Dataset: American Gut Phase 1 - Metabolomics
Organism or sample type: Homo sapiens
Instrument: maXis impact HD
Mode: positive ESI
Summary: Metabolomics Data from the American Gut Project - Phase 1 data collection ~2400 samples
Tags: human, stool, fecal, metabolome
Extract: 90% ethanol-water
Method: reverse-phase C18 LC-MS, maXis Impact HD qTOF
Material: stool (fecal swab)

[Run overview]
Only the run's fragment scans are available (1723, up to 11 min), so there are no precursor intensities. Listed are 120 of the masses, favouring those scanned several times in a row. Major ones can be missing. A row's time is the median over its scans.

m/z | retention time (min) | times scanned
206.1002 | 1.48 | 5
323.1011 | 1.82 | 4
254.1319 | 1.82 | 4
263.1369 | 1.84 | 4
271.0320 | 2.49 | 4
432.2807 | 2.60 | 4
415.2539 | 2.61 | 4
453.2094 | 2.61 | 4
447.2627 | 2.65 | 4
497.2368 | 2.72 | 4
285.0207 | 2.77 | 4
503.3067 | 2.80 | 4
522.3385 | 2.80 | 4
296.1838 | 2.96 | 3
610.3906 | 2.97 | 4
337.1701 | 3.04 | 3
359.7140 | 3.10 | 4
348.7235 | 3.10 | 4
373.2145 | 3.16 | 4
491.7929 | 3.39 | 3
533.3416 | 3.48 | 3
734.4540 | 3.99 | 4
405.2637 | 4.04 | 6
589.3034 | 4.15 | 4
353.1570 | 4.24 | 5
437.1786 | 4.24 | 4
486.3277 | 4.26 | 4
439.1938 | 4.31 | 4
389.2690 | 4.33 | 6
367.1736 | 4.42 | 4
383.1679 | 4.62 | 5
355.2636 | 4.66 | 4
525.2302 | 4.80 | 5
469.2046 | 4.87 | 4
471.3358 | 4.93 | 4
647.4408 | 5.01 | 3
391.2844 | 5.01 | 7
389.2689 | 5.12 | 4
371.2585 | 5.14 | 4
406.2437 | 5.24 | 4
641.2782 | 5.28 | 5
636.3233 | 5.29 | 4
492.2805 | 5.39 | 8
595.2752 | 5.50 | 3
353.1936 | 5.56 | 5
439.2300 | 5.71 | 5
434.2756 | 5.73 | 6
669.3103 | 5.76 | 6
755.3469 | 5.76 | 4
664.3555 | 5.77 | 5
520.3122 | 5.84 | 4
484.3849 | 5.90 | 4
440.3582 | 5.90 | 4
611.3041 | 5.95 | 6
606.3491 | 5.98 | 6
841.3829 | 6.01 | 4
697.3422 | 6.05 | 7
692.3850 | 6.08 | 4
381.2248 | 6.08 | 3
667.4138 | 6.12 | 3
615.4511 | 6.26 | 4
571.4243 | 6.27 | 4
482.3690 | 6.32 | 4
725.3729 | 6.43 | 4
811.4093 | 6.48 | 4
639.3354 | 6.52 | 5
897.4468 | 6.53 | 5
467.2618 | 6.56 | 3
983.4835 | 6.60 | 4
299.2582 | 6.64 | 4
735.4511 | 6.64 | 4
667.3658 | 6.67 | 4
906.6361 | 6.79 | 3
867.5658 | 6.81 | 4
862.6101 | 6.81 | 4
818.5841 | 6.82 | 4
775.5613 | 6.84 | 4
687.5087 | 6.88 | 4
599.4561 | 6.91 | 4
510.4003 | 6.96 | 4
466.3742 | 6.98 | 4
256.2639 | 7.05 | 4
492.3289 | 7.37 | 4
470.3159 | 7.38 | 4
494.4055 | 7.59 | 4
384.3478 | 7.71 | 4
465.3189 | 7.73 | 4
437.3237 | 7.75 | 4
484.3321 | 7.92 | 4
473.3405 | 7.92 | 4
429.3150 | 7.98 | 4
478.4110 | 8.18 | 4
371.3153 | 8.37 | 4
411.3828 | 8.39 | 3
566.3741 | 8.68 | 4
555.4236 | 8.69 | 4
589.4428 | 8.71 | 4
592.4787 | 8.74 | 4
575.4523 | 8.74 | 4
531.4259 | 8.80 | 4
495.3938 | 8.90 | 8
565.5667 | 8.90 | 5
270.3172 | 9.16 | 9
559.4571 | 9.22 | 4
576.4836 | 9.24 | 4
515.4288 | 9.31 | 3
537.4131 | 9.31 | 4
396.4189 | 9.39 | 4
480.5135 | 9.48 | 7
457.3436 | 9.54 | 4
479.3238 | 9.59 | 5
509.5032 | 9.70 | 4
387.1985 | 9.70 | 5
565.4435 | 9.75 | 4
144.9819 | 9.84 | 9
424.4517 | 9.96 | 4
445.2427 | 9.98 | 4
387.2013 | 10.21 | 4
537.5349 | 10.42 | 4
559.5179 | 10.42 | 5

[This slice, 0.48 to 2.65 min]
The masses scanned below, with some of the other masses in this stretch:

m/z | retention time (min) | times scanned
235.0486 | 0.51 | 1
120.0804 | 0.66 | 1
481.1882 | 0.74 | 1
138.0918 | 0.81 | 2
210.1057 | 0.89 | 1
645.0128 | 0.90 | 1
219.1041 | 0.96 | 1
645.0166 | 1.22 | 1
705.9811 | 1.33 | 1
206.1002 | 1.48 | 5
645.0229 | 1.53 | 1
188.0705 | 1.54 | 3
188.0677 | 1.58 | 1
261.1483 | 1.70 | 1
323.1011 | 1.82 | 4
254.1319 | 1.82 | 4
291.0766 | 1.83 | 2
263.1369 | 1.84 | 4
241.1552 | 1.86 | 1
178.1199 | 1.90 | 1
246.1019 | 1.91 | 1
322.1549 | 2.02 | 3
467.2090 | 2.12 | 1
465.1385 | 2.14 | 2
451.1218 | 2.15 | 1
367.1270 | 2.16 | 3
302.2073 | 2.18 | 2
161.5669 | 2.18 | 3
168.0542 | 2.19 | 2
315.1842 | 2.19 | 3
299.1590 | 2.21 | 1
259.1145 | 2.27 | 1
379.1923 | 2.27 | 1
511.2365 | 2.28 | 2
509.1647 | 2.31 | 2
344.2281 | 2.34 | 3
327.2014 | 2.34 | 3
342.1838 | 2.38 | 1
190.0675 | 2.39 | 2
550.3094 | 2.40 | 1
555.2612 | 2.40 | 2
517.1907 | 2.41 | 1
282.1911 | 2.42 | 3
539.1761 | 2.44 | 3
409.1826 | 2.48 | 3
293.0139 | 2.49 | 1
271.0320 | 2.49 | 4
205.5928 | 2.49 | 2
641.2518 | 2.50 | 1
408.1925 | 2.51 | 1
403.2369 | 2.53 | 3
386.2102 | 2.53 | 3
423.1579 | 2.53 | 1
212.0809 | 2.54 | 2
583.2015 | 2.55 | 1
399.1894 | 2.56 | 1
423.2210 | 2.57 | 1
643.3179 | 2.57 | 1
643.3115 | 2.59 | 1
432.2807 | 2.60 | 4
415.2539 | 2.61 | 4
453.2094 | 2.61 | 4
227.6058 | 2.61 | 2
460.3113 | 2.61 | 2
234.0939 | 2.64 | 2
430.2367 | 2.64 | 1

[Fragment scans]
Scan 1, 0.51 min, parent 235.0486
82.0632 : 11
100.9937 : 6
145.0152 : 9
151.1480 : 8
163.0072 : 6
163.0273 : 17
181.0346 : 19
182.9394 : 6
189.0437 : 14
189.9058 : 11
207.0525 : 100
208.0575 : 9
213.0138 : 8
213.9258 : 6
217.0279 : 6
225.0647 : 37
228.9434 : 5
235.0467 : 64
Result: Reads as metal adduct ion.

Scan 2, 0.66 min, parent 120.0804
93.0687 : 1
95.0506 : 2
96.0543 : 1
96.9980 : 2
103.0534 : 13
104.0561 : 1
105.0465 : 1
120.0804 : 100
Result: Ion formula probably C8H10N+.
Peak formulas, by exact mass:
  120.0804 C8H10N+ (precursor)
  103.0534 C8H7+ (NH3 lost)
  93.0687 C7H9+ (HCN lost)

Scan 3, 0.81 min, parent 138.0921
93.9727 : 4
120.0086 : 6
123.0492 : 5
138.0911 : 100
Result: Ion formula probably C8H12NO+. This scan alone may not settle the call.

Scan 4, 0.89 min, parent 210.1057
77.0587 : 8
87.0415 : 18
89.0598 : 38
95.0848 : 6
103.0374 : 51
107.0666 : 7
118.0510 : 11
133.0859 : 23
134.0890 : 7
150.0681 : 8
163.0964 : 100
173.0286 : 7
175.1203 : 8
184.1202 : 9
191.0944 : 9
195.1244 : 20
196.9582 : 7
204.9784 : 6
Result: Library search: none. No formula scored well. Fragments with one fitting formula: 95.0848 C7H11+, 77.0587 C3H9O2+.

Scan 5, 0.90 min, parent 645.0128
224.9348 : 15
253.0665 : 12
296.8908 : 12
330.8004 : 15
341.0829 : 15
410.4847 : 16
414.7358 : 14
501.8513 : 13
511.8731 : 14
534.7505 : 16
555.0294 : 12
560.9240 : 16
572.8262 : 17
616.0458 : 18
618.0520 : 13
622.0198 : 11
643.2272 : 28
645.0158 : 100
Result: Reads as inorganic or metal-containing ion.

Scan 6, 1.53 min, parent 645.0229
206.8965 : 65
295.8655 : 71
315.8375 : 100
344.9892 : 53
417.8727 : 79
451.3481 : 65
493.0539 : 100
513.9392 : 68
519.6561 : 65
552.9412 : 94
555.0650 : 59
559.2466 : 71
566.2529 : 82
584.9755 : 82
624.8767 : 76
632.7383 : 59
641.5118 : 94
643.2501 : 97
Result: Reads as inorganic or metal-containing ion.

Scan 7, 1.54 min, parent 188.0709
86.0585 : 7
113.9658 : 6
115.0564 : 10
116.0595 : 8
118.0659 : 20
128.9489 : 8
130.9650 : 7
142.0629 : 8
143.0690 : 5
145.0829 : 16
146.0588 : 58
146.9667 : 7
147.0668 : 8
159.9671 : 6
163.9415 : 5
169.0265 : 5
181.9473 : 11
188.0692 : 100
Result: The ion is C11H10NO2+.

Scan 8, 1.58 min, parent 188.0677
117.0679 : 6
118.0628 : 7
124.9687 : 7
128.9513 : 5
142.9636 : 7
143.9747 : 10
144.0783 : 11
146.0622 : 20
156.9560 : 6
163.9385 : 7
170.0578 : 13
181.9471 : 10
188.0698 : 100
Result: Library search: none. No formula scored well. Precursor loses H2O to 170.0578, CO2 to 144.0783.

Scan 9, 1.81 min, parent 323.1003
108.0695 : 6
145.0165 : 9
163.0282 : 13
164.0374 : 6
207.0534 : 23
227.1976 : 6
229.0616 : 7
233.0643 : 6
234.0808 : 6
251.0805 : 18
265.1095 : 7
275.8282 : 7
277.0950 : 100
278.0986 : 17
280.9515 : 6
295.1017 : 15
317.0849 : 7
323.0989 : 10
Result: Reads as metal adduct ion.

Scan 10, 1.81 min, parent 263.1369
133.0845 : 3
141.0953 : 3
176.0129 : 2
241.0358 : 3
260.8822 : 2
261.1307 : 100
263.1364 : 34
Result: Ion formula probably C12H20N2NaO3+. Another ion of the same compound would help confirm this.

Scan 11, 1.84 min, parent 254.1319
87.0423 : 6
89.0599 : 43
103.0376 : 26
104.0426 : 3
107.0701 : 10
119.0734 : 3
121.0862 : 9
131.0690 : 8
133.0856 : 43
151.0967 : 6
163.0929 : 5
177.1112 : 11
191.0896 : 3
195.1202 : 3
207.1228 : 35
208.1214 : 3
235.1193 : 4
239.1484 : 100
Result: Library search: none. No formula scored well.

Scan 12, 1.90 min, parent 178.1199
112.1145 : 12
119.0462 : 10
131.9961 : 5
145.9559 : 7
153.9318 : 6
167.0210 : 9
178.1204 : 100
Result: Ion formula probably C9H17NNaO+. Another ion of the same compound would help confirm this.

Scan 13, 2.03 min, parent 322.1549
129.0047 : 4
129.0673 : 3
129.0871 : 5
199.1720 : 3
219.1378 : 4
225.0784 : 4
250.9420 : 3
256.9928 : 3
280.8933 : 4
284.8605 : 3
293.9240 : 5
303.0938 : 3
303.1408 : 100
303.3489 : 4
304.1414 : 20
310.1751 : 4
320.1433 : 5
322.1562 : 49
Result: Ion formula probably C19H20N3O2+.

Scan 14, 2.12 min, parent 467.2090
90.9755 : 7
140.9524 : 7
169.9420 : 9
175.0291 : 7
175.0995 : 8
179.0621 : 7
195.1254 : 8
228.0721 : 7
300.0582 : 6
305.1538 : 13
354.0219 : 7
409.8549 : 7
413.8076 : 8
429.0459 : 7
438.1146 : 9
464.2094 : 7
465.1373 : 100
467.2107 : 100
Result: Ion formula probably C18H36NaO12+. This scan alone may not settle the call.

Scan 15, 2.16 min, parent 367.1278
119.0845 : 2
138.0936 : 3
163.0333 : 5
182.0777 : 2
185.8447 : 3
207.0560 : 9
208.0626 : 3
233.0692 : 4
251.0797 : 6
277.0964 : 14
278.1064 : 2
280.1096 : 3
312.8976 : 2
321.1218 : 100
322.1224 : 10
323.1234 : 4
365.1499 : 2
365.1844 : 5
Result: Ion C18H18F3N2O3+, likely [M+H]+ of C18H17F3N2O3; structure open. This scan alone may not settle the call.
Possible structures for C18H17F3N2O3 [M+H]+ (probability):
  Ridogrel, O=C(O)CCCCON=C(c1cccnc1)c1cccc(C(F)(F)F)c1: 25%
  something else: 75%
Peak formulas, by exact mass:
  321.1218 C17H16F3N2O+ (CH2O2 lost)
  277.0964 C14H14FN2O3+ (C4H4F2 lost)

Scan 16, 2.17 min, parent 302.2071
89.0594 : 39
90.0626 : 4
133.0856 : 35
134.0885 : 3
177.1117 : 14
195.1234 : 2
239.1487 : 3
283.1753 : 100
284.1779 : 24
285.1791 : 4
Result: Reads as magnesium adduct ion (MgC16H31O2Na+).

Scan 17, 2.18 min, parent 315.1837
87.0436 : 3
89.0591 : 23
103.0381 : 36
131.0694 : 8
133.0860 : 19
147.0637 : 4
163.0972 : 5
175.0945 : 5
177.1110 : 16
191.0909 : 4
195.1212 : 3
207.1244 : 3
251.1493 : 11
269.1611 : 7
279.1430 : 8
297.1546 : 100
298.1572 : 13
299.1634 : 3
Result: Reads as magnesium adduct ion (MgC15H31O3S+).

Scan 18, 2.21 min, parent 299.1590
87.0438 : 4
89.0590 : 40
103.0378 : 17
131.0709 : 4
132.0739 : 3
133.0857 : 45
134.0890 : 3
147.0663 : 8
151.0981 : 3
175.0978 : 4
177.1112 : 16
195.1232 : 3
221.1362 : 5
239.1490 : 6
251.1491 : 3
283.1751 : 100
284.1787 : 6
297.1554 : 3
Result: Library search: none. No formula scored well. Fragments with one fitting formula: 103.0378 C4H7O3+, 89.0590 C4H9O2+.

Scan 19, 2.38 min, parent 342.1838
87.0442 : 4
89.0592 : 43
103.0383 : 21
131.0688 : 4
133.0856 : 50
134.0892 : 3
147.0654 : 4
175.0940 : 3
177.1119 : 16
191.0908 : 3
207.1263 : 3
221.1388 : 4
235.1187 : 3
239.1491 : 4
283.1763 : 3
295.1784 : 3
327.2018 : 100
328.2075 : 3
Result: Reads as magnesium adduct ion (MgC18H28N3S+).

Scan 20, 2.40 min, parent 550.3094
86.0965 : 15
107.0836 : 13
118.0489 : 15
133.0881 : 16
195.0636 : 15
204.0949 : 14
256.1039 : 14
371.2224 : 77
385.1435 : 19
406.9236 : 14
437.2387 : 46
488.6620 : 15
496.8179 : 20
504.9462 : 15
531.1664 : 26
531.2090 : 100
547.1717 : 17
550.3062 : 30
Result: Ion formula probably C22H48NO14+. This scan alone may not settle the call. Some main peaks are unassigned, so the spectrum may be mixed.

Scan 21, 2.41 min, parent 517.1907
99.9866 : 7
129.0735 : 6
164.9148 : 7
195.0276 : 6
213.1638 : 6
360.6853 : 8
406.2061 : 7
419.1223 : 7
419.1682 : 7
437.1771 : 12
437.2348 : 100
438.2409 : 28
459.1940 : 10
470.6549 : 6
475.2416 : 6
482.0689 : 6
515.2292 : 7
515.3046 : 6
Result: Ion formula probably C18H38NaO13S+. Another ion of the same compound would help confirm this.
Peak formulas, by exact mass:
  437.2348 C18H38NaO10+ (SO3 lost)
  419.1223 C14H27O12S+
  213.1638 C16H21+
  195.0276 C9H7O5+
  129.0735 C7H13S+

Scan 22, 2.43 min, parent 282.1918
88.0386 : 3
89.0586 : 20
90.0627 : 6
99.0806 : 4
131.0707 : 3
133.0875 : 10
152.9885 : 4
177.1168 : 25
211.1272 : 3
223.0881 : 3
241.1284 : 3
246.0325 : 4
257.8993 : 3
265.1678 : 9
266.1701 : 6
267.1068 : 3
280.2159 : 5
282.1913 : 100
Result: Ion formula probably C12H28NO6+. This scan alone may not settle the call.

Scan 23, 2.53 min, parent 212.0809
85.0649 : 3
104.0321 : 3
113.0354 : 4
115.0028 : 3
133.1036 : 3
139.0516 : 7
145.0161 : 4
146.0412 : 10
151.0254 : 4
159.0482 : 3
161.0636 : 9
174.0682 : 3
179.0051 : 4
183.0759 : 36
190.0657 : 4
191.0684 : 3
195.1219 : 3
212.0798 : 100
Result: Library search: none. No formula scored well.

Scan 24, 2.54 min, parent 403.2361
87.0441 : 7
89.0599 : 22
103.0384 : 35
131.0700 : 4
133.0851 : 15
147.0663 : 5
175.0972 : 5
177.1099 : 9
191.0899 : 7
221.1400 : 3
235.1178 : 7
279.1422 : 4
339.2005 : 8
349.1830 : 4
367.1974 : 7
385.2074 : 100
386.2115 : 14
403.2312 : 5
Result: Reads as magnesium adduct ion (MgC14H36N4O6Na+).

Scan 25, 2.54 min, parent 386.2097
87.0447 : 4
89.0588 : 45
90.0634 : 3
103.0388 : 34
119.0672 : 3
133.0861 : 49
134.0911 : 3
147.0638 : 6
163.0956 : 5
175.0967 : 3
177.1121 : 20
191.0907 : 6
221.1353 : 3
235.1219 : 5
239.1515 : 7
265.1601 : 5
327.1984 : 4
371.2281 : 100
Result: Reads as magnesium adduct ion (MgC13H34N2O9+).

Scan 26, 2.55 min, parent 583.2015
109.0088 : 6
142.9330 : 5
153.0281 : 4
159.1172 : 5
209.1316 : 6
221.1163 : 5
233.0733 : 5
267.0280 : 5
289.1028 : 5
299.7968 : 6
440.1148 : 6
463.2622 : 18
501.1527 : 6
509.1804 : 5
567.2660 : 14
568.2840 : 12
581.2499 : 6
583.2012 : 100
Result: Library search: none. No formula scored well. Fragments with one fitting formula: 159.1172 C12H15+.

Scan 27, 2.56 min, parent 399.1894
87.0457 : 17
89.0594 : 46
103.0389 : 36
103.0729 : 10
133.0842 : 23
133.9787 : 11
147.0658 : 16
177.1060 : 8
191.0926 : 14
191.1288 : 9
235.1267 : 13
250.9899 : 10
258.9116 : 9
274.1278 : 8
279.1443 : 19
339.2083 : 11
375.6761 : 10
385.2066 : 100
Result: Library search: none. No formula scored well. Fragments with one fitting formula: 103.0389 C4H7O3+, 89.0594 C4H9O2+.

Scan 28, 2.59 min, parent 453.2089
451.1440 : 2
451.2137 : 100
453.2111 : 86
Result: The ion is C18H38KO10+. Another ion of the same compound would help confirm this.

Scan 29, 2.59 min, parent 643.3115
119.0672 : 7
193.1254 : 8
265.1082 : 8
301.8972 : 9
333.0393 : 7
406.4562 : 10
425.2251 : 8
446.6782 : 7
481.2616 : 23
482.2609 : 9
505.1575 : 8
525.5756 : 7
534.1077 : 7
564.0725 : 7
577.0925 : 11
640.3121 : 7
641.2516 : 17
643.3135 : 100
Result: Ion formula probably C26H52NaO16+. This scan alone may not settle the call.

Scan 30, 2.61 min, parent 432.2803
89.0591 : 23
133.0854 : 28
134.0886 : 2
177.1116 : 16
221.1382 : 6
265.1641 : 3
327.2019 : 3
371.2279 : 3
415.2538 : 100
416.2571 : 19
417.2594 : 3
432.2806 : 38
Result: [M+NH4]+ of C18H38O10, probably Nonaethylene glycol, OCCOCCOCCOCCOCCOCCOCCOCCOCCO.
Possible structures for C18H38O10 [M+NH4]+ (probability):
  Nonaethylene glycol, OCCOCCOCCOCCOCCOCCOCCOCCOCCO: 87%
  something else: 13%
Peak formulas, by exact mass:
  432.2806 C18H42NO10+ (precursor)
  415.2538 C18H39O10+ (NH3 lost)
  221.1382 C10H21O5+
  89.0591 C4H9O2+

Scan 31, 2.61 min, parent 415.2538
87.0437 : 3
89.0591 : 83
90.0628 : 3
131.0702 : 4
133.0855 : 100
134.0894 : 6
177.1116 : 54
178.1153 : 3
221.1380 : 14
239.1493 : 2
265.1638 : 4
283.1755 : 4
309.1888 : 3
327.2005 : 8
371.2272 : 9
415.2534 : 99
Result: Appears at about the same time as scan 30, and the two masses fit one molecule, C18H38O10, as [M+NH4]+ there and [M+H]+ here. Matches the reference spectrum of Nonaethylene glycol. Formula C18H38O10, ion [M+H]+, structure OCCOCCOCCOCCOCCOCCOCCOCCOCCO. Isomers are not excluded.
Peak formulas, by exact mass:
  415.2534 C18H39O10+ (precursor)
  371.2272 C16H35O9+ (C2H4O lost)
  327.2005 C14H31O8+ (C4H8O2 lost)
  309.1888 C14H29O7+
  283.1755 C12H27O7+
  265.1638 C12H25O6+
  239.1493 C10H23O6+
  221.1380 C10H21O5+
  131.0702 C6H11O3+
  89.0591 C4H9O2+
  87.0437 C4H7O2+

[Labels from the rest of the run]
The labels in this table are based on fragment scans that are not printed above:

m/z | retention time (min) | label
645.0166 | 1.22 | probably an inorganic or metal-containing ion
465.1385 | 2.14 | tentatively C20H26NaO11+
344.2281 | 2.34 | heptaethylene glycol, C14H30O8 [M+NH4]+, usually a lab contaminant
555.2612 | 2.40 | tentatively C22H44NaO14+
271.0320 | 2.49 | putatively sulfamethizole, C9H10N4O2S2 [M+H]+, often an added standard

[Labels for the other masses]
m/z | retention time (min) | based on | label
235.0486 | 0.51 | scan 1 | probably a metal adduct ion
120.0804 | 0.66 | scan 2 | tentatively C8H10N+
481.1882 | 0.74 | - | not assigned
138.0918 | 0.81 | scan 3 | tentatively C8H12NO+
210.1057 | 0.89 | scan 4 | not assigned
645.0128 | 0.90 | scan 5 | probably an inorganic or metal-containing ion
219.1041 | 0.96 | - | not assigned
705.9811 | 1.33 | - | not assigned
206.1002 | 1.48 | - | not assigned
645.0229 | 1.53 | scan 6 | probably an inorganic or metal-containing ion
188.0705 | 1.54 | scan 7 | probably C11H10NO2+
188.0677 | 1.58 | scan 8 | not assigned
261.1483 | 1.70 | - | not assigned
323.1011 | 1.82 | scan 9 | probably a metal adduct ion
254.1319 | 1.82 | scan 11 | not assigned
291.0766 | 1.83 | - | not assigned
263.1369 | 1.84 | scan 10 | tentatively C12H20N2NaO3+
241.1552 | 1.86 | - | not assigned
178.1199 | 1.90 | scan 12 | tentatively C9H17NNaO+
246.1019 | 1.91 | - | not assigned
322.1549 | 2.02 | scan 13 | tentatively C19H20N3O2+
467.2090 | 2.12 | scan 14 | tentatively C18H36NaO12+
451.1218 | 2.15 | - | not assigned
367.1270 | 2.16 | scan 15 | probably C18H17F3N2O3 [M+H]+
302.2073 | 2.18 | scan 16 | probably a magnesium adduct ion
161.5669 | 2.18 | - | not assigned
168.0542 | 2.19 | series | likely a PEG-type polymer or detergent, one of a series 44.026 Da apart in neutral mass
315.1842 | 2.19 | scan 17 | probably a magnesium adduct ion
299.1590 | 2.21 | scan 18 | not assigned
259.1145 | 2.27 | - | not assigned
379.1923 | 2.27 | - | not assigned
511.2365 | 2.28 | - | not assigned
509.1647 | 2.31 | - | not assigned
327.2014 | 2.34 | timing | probably [M+H]+ of the molecule that gives 344.2281 (heptaethylene glycol), usually a lab contaminant
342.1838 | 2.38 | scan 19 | probably a magnesium adduct ion, in a PEG-type series, so probably a contaminant
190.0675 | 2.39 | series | likely a PEG-type polymer or detergent, one of a series 44.026 Da apart in neutral mass
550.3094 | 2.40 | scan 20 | tentatively C22H48NO14+ (the spectrum may be mixed)
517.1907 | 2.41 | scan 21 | tentatively C18H38NaO13S+
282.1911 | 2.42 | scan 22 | tentatively C12H28NO6+
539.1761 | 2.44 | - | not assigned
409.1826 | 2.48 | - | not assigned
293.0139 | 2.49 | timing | probably [M+Na]+ of the molecule that gives 271.0320 (putatively sulfamethizole), often an added standard
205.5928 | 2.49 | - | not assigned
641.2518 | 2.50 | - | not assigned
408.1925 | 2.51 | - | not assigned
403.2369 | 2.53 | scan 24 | probably a magnesium adduct ion
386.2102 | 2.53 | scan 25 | probably a magnesium adduct ion, in a PEG-type series, so probably a contaminant
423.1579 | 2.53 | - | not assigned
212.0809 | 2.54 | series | likely a PEG-type polymer or detergent, one of a series 44.026 Da apart in neutral mass
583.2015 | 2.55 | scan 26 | not assigned
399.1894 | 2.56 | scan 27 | not assigned
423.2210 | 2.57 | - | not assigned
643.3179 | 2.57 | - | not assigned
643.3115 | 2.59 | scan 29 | tentatively C26H52NaO16+
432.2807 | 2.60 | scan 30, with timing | probably [M+NH4]+ of the molecule that gives 415.2539 (putatively Nonaethylene glycol), usually a lab contaminant
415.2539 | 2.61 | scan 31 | putatively Nonaethylene glycol, C18H38O10 [M+H]+, usually a lab contaminant
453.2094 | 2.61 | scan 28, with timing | probably [M+K]+ of the molecule that gives 415.2539 (putatively Nonaethylene glycol), usually a lab contaminant
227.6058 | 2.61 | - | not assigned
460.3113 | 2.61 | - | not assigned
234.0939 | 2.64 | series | likely a PEG-type polymer or detergent, one of a series 44.026 Da apart in neutral mass
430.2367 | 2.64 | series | likely a PEG-type polymer or detergent, one of a series 44.026 Da apart in neutral mass

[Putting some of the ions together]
- At 2.34 min, 2 masses probably come from one molecule, heptaethylene glycol (C14H30O8), usually a lab contaminant: 344.2281 [M+NH4]+ and 327.2014 [M+H]+.
- At 2.49 min, 2 masses probably come from one molecule, putatively sulfamethizole (C9H10N4O2S2), often an added standard: 271.0320 [M+H]+ and 293.0139 [M+Na]+.
- At 2.61 min, 3 masses probably come from one molecule, putatively Nonaethylene glycol (C18H38O10), usually a lab contaminant: 415.2539 [M+H]+, 432.2807 [M+NH4]+ and 453.2094 [M+K]+.